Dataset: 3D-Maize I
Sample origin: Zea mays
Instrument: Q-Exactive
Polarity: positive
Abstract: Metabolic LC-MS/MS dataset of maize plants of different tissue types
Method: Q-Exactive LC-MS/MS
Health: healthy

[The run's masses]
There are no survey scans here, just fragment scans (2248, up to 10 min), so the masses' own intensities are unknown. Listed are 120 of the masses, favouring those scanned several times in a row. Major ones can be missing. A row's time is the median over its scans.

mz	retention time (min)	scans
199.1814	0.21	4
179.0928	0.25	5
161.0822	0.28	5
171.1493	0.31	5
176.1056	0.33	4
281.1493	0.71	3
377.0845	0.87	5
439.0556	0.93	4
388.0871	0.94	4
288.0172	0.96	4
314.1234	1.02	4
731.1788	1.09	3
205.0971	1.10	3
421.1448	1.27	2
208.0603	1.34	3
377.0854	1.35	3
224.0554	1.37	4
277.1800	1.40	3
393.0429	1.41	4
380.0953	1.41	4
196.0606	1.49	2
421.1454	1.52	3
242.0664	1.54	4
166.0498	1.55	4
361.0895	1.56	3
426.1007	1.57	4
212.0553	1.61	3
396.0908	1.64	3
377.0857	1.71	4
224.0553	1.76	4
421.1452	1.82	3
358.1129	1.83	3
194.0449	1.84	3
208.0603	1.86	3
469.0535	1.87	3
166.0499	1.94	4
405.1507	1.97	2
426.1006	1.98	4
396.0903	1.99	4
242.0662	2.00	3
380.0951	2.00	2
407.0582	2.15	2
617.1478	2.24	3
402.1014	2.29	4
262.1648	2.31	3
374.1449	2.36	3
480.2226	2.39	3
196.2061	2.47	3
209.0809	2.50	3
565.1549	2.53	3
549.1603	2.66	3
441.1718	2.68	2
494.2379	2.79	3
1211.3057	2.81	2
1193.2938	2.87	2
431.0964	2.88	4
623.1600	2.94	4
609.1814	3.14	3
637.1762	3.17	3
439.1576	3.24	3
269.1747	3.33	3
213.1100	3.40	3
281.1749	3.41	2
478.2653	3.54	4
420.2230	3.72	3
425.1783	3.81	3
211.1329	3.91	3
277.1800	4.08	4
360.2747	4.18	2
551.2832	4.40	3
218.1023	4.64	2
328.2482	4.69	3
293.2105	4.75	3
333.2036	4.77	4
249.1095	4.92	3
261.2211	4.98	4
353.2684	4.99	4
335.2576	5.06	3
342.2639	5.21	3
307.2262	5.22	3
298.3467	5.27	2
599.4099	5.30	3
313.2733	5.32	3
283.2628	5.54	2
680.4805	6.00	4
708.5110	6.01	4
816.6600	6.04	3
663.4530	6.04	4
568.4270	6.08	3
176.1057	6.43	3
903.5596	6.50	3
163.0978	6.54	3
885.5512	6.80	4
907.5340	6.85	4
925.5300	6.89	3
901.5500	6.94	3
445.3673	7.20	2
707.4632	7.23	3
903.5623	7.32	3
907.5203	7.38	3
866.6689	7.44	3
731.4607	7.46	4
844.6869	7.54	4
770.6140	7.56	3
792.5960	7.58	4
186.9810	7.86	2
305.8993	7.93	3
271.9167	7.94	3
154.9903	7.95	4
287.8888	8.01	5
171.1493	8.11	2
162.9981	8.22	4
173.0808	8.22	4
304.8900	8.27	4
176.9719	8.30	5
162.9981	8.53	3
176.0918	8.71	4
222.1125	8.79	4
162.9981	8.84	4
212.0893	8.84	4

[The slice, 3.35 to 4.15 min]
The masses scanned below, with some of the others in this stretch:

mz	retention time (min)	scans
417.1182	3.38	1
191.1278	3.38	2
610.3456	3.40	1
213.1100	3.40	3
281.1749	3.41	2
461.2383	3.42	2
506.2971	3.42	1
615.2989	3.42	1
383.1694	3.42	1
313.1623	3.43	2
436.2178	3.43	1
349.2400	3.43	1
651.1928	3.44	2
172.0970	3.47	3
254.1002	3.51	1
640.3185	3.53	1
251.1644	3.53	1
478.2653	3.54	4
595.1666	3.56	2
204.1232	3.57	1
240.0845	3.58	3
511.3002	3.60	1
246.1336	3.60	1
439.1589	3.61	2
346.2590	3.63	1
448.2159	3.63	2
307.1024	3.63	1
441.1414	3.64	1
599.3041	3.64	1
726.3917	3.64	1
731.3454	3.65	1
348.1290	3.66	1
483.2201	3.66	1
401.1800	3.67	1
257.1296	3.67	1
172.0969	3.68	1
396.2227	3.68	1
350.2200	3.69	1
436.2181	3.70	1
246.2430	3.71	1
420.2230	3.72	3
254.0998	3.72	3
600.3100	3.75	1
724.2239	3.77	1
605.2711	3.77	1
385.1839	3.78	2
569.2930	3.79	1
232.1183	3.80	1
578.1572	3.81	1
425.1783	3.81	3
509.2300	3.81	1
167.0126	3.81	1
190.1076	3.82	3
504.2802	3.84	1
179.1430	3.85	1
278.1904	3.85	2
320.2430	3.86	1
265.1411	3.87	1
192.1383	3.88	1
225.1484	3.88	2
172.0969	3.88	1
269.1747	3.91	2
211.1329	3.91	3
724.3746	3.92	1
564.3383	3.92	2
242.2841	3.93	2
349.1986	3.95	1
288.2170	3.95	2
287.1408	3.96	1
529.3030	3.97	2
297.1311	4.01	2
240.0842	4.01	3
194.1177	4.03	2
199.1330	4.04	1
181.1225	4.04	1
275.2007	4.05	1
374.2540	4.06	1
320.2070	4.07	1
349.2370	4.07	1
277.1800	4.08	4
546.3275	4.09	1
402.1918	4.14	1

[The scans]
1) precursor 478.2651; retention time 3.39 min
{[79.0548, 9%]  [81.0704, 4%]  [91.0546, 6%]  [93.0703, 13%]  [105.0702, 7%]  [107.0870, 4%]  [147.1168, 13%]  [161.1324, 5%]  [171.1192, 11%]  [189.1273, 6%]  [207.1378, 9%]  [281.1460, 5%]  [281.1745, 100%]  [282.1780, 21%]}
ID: Ion C22H40NO10+, likely [M+NH4]+ of C22H36O10; structure open. Confidence 0.98.
Assigned peaks: 281.1745 = C16H25O4+; 207.1378 = C13H19O2+; 189.1273 = C13H17O+; 161.1324 = C12H17+; 147.1168 = C11H15+; 105.0702 = C8H9+; 93.0703 = C7H9+; 91.0546 = C7H7+; 81.0704 = C6H9+; 79.0548 = C6H7+

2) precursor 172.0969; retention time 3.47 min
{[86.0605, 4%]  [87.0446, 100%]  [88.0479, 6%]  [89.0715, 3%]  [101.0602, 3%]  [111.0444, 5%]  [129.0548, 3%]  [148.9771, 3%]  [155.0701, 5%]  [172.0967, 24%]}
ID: Ion formula C8H14NO3+; adduct and structure open. Confidence 0.99.
Assigned peaks: 172.0967 = precursor; 155.0701 = C8H11O3+; 111.0444 = C6H7O2+; 87.0446 = C4H7O2+

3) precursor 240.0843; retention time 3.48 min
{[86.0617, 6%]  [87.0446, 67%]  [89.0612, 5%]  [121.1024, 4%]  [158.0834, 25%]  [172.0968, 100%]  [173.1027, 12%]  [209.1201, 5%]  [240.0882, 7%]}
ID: Ion C9H15NNaO5+, likely [M+Na]+ of C9H15NO5; structure open. Confidence 0.92. Likely class: Carboxylic acids and derivatives. Another ion of the same compound would help confirm this.
Assigned peaks: 172.0968 = C8H14NO3+; 87.0446 = C4H7O2+

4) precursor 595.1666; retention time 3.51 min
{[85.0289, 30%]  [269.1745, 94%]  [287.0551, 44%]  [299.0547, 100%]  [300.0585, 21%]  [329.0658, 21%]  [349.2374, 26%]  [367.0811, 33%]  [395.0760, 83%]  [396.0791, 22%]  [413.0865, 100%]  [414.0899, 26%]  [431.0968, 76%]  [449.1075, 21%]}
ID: Ion formula C27H31O15+; adduct and structure open. Confidence 1.00.
Assigned peaks: 449.1075 = C21H21O11+; 431.0968 = C21H19O10+; 413.0865 = C21H17O9+; 367.0811 = C20H15O7+; 329.0658 = C17H13O7+; 299.0547 = C16H11O6+; 287.0551 = C15H11O6+; 269.1745 = C15H25O4+; 85.0289 = C4H5O2+

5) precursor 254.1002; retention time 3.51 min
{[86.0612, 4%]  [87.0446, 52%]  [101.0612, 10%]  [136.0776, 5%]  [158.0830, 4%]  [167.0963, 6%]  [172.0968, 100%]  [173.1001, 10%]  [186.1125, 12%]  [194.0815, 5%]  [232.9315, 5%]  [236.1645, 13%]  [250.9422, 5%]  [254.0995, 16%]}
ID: Ion C10H17NNaO5+, likely [M+Na]+ of C10H17NO5; structure open. Confidence 0.91. Likely class: Carboxylic acids and derivatives. Another ion of the same compound would help confirm this.
Assigned peaks: 254.0995 = precursor; 194.0815 = C10H12NO3+; 186.1125 = C9H16NO3+; 172.0968 = C8H14NO3+; 87.0446 = C4H7O2+; 86.0612 = C4H8NO+

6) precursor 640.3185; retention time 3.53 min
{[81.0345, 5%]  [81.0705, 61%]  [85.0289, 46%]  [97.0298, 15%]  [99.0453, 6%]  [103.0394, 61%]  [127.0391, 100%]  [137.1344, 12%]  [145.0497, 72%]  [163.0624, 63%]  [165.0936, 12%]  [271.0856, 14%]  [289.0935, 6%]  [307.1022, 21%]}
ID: Ion formula C28H50NO15+; adduct and structure open. Confidence 0.96. Likely class: Saccharolipids.
Assigned peaks: 307.1022 = C12H19O9+; 289.0935 = C12H17O8+; 271.0856 = C15H13NO4+•; 163.0624 = C9H9NO2+•; 145.0497 = C6H9O4+; 127.0391 = C6H7O3+; 103.0394 = C4H7O3+; 99.0453 = C5H7O2+; 85.0289 = C4H5O2+; 81.0705 = C6H9+; 81.0345 = C5H5O+

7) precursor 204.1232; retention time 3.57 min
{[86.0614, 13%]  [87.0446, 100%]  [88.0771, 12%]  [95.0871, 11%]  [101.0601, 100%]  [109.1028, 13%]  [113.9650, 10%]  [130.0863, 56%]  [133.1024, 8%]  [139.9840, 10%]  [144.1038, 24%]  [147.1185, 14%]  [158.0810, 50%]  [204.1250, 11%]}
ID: Ion formula C9H18NO4+; adduct and structure open. Confidence 0.99. Likely class: Carboxylic acids and derivatives.
Assigned peaks: 204.1250 = precursor; 158.0810 = C7H12NO3+; 130.0863 = C6H12NO2+; 101.0601 = C5H9O2+; 87.0446 = C4H7O2+

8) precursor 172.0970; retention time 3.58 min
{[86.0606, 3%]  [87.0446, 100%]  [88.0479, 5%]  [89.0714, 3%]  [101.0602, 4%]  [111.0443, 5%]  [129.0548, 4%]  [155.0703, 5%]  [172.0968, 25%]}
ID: Ion formula C8H14NO3+; adduct and structure open. Confidence 0.99.
Assigned peaks: 172.0968 = precursor; 155.0703 = C8H11O3+; 111.0443 = C6H7O2+; 101.0602 = C5H9O2+; 87.0446 = C4H7O2+

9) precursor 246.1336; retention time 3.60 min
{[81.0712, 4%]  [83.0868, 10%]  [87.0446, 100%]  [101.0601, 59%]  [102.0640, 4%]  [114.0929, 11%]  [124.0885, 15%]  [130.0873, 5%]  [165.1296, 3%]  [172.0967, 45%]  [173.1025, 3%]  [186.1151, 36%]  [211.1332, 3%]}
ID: Ion C11H20NO5+, likely [M+H]+ of C11H19NO5; structure open. Confidence 0.90. Likely class: Carboxylic acids and derivatives.
Chance of each structure for C11H19NO5 [M+H]+: CCC(=O)OCCN(CCOC(C)=O)C(C)=O (in silico) 14%; CCC(=O)N(CCOC(C)=O)CCOC(C)=O (in silico) 5%; something else 81%
Assigned peaks: 172.0967 = C8H14NO3+; 130.0873 = C6H12NO2+; 101.0601 = C5H9O2+; 87.0446 = C4H7O2+

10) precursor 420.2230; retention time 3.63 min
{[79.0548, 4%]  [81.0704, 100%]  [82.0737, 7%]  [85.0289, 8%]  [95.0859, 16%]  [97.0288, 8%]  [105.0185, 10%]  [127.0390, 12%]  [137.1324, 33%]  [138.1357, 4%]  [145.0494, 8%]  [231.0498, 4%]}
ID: Ion C19H34NO9+, likely [M+NH4]+ of C19H30O9; structure open. Confidence 0.98.
Chance of each structure for C19H30O9 [M+NH4]+: C=CC(C)(CCC=C(C)C)OC1OC(COC(=O)CC(=O)O)C(O)C(O)C1O 44%; CC(C)=CCCC(C)=CCOC1OC(COC(=O)CC(=O)O)C(O)C(O)C1O 33%; something else 23%
Assigned peaks: 145.0494 = C6H9O4+; 137.1324 = C10H17+; 127.0390 = C6H7O3+; 105.0185 = C3H5O4+; 97.0288 = C5H5O2+; 95.0859 = C7H11+; 85.0289 = C4H5O2+; 81.0704 = C6H9+; 79.0548 = C6H7+

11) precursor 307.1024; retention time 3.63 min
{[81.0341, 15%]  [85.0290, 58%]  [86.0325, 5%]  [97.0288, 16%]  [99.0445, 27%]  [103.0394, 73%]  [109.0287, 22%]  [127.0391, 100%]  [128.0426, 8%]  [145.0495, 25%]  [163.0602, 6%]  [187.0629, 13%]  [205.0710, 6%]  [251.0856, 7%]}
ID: Ion formula C12H19O9+; adduct and structure open. Confidence 1.00.
Assigned peaks: 205.0710 = C8H13O6+; 163.0602 = C6H11O5+; 145.0495 = C6H9O4+; 127.0391 = C6H7O3+; 109.0287 = C6H5O2+; 103.0394 = C4H7O3+; 99.0445 = C5H7O2+; 97.0288 = C5H5O2+; 85.0290 = C4H5O2+; 81.0341 = C5H5O+

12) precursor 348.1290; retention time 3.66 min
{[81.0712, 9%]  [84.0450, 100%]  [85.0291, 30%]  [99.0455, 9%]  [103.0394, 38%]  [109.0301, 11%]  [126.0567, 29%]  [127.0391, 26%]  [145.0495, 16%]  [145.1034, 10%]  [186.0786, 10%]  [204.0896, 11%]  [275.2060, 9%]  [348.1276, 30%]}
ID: Ion formula C14H22NO9+; adduct and structure open. Another ion of the same compound would help confirm this. Confidence 0.97.
Assigned peaks: 348.1276 = precursor; 145.0495 = C6H9O4+; 127.0391 = C6H7O3+; 103.0394 = C4H7O3+; 85.0291 = C4H5O2+; 84.0450 = C4H6NO+

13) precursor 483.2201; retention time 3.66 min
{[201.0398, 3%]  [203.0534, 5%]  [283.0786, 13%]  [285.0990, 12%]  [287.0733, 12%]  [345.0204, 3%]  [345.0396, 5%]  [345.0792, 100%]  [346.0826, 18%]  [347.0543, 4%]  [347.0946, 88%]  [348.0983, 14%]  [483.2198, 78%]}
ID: Ion C22H36NaO10+, likely [M+Na]+ of C22H36O10; structure open. Confidence 0.99.
Assigned peaks: 483.2198 = precursor; 347.0946 = C12H20NaO10+; 345.0792 = C12H18NaO10+; 283.0786 = C11H16NaO7+; 203.0534 = C6H12NaO6+

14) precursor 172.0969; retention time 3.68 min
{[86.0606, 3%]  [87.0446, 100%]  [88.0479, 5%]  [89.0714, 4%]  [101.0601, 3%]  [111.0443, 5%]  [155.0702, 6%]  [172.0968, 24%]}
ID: Ion formula C8H14NO3+; adduct and structure open. Confidence 0.99.
Assigned peaks: 172.0968 = precursor; 155.0702 = C8H11O3+; 111.0443 = C6H7O2+; 87.0446 = C4H7O2+

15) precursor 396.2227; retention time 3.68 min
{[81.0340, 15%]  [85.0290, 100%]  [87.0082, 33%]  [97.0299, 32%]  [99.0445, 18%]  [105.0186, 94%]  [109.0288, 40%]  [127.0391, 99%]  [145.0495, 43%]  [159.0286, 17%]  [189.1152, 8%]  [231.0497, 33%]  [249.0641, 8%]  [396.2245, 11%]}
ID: Ion C17H34NO9+, likely [M+NH4]+ of C17H30O9; structure open. Confidence 0.99.
Chance of each structure for C17H30O9 [M+NH4]+: CCCCCCCCOC1OC(COC(=O)CC(=O)O)C(O)C(O)C1O (in silico) 17%; something else 83%
Assigned peaks: 396.2245 = precursor; 159.0286 = C6H7O5+; 145.0495 = C6H9O4+; 127.0391 = C6H7O3+; 109.0288 = C6H5O2+; 105.0186 = C3H5O4+; 99.0445 = C5H7O2+; 87.0082 = C3H3O3+; 85.0290 = C4H5O2+; 81.0340 = C5H5O+

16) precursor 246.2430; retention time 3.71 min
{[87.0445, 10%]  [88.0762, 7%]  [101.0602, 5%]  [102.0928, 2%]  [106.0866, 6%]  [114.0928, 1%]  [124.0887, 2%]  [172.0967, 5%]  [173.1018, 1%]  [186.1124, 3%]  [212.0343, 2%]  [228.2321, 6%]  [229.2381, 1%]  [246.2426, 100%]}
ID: Ion formula C14H32NO2+; adduct and structure open. Confidence 0.97.
Assigned peaks: 246.2426 = precursor; 228.2321 = C14H30NO+; 101.0602 = C5H9O2+; 87.0445 = C4H7O2+

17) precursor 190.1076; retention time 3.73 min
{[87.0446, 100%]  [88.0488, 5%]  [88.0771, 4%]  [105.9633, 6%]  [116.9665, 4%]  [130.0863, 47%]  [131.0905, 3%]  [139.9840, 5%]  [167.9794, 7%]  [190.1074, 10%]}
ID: Ion formula C8H16NO4+; adduct and structure open. Confidence 1.00. Likely class: Carboxylic acids and derivatives.
Assigned peaks: 190.1074 = precursor; 130.0863 = C6H12NO2+; 87.0446 = C4H7O2+

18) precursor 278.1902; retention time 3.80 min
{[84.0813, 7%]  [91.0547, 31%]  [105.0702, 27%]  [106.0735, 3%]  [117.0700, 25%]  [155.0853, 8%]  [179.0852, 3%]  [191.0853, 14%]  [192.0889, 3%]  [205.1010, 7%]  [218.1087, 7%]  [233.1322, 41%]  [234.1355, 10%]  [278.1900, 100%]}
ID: Ion formula C20H24N+; adduct and structure open. Confidence 1.00. Likely class: Dibenzocycloheptenes.
Assigned peaks: 278.1900 = precursor; 233.1322 = C18H17+; 218.1087 = C17H14+•; 205.1010 = C16H13+; 191.0853 = C15H11+; 179.0852 = C14H11+; 155.0853 = C12H11+; 117.0700 = C9H9+; 105.0702 = C8H9+; 91.0547 = C7H7+; 84.0813 = C5H10N+

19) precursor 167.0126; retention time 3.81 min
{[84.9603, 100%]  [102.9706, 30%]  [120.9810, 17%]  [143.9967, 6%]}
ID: Reads as inorganic or metal-containing ion. Confidence 0.80.

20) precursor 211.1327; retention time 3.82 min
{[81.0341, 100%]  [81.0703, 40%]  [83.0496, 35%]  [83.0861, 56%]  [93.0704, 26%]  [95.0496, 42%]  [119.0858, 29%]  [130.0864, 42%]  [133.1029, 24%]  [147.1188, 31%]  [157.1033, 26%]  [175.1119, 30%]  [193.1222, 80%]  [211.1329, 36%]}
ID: Ion formula C12H19O3+; adduct and structure open. Confidence 1.00.
Assigned peaks: 211.1329 = precursor; 193.1222 = C12H17O2+; 175.1119 = C12H15O+; 119.0858 = C9H11+; 95.0496 = C6H7O+; 93.0704 = C7H9+; 83.0861 = C6H11+; 83.0496 = C5H7O+; 81.0703 = C6H9+; 81.0341 = C5H5O+

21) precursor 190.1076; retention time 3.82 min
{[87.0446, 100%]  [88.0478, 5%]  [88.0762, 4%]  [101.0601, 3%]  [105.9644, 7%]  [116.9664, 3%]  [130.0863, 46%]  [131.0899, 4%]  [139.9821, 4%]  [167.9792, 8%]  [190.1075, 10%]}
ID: Ion formula C8H16NO4+; adduct and structure open. Confidence 1.00.
Assigned peaks: 190.1075 = precursor; 130.0863 = C6H12NO2+; 88.0762 = C4H10NO+; 87.0446 = C4H7O2+

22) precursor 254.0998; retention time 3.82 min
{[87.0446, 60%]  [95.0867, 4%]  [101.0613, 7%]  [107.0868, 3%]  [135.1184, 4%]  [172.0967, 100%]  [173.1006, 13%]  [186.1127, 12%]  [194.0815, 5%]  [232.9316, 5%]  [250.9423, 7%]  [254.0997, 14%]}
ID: Ion C10H17NNaO5+, likely [M+Na]+ of C10H17NO5; structure open. Confidence 0.91. Likely class: Carboxylic acids and derivatives. Another ion of the same compound would help confirm this.
Assigned peaks: 254.0997 = precursor; 194.0815 = C10H12NO3+; 186.1127 = C9H16NO3+; 172.0967 = C8H14NO3+; 87.0446 = C4H7O2+

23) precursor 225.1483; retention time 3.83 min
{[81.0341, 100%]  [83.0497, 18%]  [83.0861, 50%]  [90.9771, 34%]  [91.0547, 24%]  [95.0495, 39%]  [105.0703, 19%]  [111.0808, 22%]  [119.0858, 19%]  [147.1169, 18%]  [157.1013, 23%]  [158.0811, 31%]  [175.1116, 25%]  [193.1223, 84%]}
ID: Ion C13H21O3+, likely [M+H]+ of C13H20O3; structure open. Confidence 0.99.
Chance of each structure for C13H20O3 [M+H]+: methyl 8-(furan-2-yl)octanoate, COC(=O)CCCCCCCc1ccco1 35%; something else 65%
Assigned peaks: 193.1223 = C12H17O2+; 175.1116 = C12H15O+; 157.1013 = C12H13+; 147.1169 = C11H15+; 119.0858 = C9H11+; 111.0808 = C7H11O+; 105.0703 = C8H9+; 95.0495 = C6H7O+; 91.0547 = C7H7+; 83.0861 = C6H11+; 83.0497 = C5H7O+; 81.0341 = C5H5O+

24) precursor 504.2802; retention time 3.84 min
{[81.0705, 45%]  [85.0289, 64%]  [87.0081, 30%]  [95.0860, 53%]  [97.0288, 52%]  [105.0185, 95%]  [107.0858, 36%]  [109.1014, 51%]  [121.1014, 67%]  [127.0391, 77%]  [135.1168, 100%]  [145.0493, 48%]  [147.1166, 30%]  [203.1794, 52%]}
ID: Ion formula C24H42NO10+; adduct and structure open. Confidence 0.99.
Assigned peaks: 203.1794 = C15H23+; 147.1166 = C11H15+; 145.0493 = C6H9O4+; 135.1168 = C10H15+; 127.0391 = C6H7O3+; 121.1014 = C9H13+; 109.1014 = C8H13+; 107.0858 = C8H11+; 105.0185 = C3H5O4+; 97.0288 = C5H5O2+; 95.0860 = C7H11+; 87.0081 = C3H3O3+; 85.0289 = C4H5O2+; 81.0705 = C6H9+

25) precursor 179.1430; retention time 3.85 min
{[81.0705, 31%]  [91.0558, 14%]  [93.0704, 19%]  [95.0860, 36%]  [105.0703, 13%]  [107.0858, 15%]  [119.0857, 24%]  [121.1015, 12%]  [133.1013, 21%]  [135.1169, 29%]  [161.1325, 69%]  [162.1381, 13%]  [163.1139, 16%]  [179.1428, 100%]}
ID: Ion formula C12H19O+; adduct and structure open. Confidence 1.00.
Chance of each structure for C12H18O [M+H]+: 2-(cyclohexen-1-yl)cyclohexan-1-one, O=C1CCCCC1C1=CCCCC1 11%; something else 89%
Assigned peaks: 179.1428 = precursor; 161.1325 = C12H17+; 135.1169 = C10H15+; 133.1013 = C10H13+; 121.1015 = C9H13+; 119.0857 = C9H11+; 107.0858 = C8H11+; 105.0703 = C8H9+; 95.0860 = C7H11+; 93.0704 = C7H9+; 81.0705 = C6H9+

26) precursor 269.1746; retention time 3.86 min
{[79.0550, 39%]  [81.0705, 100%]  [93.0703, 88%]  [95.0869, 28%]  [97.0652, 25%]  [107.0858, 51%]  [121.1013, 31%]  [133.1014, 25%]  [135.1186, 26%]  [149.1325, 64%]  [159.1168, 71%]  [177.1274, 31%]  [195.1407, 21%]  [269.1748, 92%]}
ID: Ion formula C15H25O4+; adduct and structure open. Confidence 1.00.
Assigned peaks: 269.1748 = precursor; 177.1274 = C12H17O+; 159.1168 = C12H15+; 149.1325 = C11H17+; 133.1014 = C10H13+; 121.1013 = C9H13+; 107.0858 = C8H11+; 97.0652 = C6H9O+; 93.0703 = C7H9+; 81.0705 = C6H9+; 79.0550 = C6H7+

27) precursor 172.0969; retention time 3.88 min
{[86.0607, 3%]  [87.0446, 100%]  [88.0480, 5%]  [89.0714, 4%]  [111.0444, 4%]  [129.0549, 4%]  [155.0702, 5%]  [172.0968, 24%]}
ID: Ion formula C8H14NO3+; adduct and structure open. Confidence 0.99.
Assigned peaks: 172.0968 = precursor; 155.0702 = C8H11O3+; 111.0444 = C6H7O2+; 87.0446 = C4H7O2+

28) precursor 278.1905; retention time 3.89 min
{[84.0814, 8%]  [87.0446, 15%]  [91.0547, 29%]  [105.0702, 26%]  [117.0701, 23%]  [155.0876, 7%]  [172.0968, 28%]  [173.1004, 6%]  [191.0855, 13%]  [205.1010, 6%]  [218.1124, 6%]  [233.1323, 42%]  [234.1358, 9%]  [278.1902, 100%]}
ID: Ion formula C20H24N+; adduct and structure open. Confidence 1.00. Likely class: Dibenzocycloheptenes.
Assigned peaks: 278.1902 = precursor; 233.1323 = C18H17+; 205.1010 = C16H13+; 191.0855 = C15H11+; 117.0701 = C9H9+; 105.0702 = C8H9+; 91.0547 = C7H7+; 84.0814 = C5H10N+

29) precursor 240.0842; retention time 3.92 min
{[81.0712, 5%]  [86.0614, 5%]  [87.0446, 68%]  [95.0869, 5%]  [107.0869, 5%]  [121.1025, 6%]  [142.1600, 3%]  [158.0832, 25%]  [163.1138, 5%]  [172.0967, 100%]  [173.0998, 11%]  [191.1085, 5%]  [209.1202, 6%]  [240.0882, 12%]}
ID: Ion C9H15NNaO5+, likely [M+Na]+ of C9H15NO5; structure open. Confidence 0.92. Likely class: Carboxylic acids and derivatives. Another ion of the same compound would help confirm this.
Assigned peaks: 172.0967 = C8H14NO3+; 87.0446 = C4H7O2+

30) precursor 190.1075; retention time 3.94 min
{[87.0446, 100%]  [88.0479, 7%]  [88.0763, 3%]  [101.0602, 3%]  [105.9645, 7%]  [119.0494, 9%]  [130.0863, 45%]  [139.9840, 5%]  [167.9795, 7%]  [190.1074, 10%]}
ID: Ion formula C8H16NO4+; adduct and structure open. Confidence 1.00. Likely class: Carboxylic acids and derivatives.
Assigned peaks: 190.1074 = precursor; 130.0863 = C6H12NO2+; 119.0494 = C8H7O+; 87.0446 = C4H7O2+

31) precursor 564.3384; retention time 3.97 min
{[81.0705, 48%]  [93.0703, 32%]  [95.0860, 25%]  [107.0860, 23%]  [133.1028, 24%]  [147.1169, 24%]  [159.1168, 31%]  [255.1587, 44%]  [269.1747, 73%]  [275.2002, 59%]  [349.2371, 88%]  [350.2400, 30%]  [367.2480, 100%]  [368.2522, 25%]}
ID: Ion C27H50NO11+, likely [M+NH4]+ of C27H46O11; structure open. Confidence 0.95.
Assigned peaks: 367.2480 = C21H35O5+; 269.1747 = C15H25O4+; 159.1168 = C12H15+; 147.1169 = C11H15+; 107.0860 = C8H11+; 95.0860 = C7H11+; 93.0703 = C7H9+; 81.0705 = C6H9+

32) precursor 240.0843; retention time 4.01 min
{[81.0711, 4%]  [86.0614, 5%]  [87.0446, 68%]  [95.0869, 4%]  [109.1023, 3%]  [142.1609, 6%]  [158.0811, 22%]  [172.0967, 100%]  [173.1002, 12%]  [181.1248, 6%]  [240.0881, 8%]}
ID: Ion C9H15NNaO5+, likely [M+Na]+ of C9H15NO5; structure open. Confidence 0.92. Likely class: Carboxylic acids and derivatives. Another ion of the same compound would help confirm this.
Assigned peaks: 172.0967 = C8H14NO3+; 158.0811 = C7H12NO3+; 87.0446 = C4H7O2+

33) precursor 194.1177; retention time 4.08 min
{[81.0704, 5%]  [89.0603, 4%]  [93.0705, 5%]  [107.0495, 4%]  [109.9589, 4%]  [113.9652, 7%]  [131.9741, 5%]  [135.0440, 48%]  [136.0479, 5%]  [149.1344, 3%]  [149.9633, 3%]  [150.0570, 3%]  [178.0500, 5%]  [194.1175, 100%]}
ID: Ion formula C11H16NO2+; adduct and structure open. Confidence 0.98.
Assigned peaks: 194.1175 = precursor; 135.0440 = C8H7O2+; 107.0495 = C7H7O+; 93.0705 = C7H9+; 81.0704 = C6H9+

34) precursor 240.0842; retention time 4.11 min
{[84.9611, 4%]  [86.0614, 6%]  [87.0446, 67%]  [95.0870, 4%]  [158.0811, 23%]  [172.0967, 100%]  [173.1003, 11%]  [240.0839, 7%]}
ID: Ion C9H15NNaO5+, likely [M+Na]+ of C9H15NO5; structure open. Confidence 0.92. Likely class: Carboxylic acids and derivatives. Another ion of the same compound would help confirm this.
Assigned peaks: 240.0839 = precursor; 172.0967 = C8H14NO3+; 158.0811 = C7H12NO3+; 87.0446 = C4H7O2+

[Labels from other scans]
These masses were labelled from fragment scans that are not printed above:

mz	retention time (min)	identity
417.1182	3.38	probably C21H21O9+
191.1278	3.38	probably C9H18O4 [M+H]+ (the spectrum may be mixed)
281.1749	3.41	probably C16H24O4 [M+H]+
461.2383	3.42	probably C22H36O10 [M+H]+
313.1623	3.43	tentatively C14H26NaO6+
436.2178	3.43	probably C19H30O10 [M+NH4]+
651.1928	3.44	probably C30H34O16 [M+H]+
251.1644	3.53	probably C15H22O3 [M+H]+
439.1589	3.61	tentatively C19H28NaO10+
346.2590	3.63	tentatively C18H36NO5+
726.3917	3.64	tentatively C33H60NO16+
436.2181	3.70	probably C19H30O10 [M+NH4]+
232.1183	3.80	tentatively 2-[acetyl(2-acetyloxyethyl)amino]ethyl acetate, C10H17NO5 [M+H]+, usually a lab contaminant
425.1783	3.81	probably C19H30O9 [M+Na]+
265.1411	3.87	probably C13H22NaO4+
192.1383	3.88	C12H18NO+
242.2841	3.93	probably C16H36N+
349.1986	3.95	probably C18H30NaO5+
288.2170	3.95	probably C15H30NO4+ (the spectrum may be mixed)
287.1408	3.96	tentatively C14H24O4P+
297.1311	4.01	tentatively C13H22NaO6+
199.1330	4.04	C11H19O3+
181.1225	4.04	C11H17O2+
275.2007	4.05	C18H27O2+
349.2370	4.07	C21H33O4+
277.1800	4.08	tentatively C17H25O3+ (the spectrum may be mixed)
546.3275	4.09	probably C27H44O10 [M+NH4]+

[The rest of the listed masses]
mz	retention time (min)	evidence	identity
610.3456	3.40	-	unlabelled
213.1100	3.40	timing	probably [M+Na]+ of the molecule that gives 191.1278 (C9H18O4)
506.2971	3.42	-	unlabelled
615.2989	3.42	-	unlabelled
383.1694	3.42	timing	probably [M+H-2H2O]+ of the molecule that gives 436.2178 (C19H30O10)
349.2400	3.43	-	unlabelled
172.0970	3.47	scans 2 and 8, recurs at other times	C8H14NO3+ (perhaps background, or a peak's tail)
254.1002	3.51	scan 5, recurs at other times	probably C10H17NO5 [M+Na]+ (perhaps background, or a peak's tail)
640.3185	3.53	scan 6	C28H50NO15+
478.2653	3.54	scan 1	probably C22H36O10 [M+NH4]+
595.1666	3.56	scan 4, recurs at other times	C27H31O15+ (perhaps background, or a peak's tail)
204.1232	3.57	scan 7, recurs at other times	C9H18NO4+ (perhaps background, or a peak's tail)
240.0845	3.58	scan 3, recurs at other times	probably C9H15NO5 [M+Na]+ (perhaps background, or a peak's tail)
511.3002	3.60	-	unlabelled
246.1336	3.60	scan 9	probably C11H19NO5 [M+H]+
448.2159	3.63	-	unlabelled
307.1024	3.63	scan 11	C12H19O9+
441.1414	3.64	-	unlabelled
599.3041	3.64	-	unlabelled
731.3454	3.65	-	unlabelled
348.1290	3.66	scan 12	probably C14H22NO9+
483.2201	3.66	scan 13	probably C22H36O10 [M+Na]+
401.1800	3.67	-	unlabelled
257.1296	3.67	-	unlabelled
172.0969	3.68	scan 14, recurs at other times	C8H14NO3+ (perhaps background, or a peak's tail)
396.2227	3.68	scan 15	probably C17H30O9 [M+NH4]+
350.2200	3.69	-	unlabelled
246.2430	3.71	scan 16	C14H32NO2+
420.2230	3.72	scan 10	probably C19H30O9 [M+NH4]+
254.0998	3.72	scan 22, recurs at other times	probably C10H17NO5 [M+Na]+ (perhaps background, or a peak's tail)
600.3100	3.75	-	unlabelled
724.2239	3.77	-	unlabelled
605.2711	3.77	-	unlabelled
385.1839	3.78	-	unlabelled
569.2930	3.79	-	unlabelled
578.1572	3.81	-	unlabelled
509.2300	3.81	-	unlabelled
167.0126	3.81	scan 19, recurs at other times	probably an inorganic or metal-containing ion (perhaps background, or a peak's tail)
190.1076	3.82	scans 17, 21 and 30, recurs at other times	C8H16NO4+ (perhaps background, or a peak's tail)
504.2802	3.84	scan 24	C24H42NO10+
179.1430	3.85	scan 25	C12H19O+
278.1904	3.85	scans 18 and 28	C20H24N+
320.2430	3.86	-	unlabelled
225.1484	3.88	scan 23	probably C13H20O3 [M+H]+
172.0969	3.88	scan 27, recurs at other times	C8H14NO3+ (perhaps background, or a peak's tail)
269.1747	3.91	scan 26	C15H25O4+
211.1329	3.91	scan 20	C12H19O3+
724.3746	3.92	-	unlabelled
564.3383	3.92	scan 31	probably C27H46O11 [M+NH4]+
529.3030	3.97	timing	probably [M+H-H2O]+ of the molecule that gives 564.3383 (C27H46O11)
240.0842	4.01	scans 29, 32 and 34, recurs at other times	probably C9H15NO5 [M+Na]+ (perhaps background, or a peak's tail)
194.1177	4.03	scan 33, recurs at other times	C11H16NO2+ (perhaps background, or a peak's tail)
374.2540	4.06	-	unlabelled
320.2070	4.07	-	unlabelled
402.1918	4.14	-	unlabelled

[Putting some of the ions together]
- At 3.38 min, 2 masses probably come from one molecule, C9H18O4: 191.1278 [M+H]+ and 213.1100 [M+Na]+.
- At 3.43 min, 2 masses probably come from one molecule, C19H30O10: 436.2178 [M+NH4]+ and 383.1694 [M+H-2H2O]+.
- At 3.92 min, 2 masses probably come from one molecule, C27H46O11: 564.3383 [M+NH4]+ and 529.3030 [M+H-H2O]+.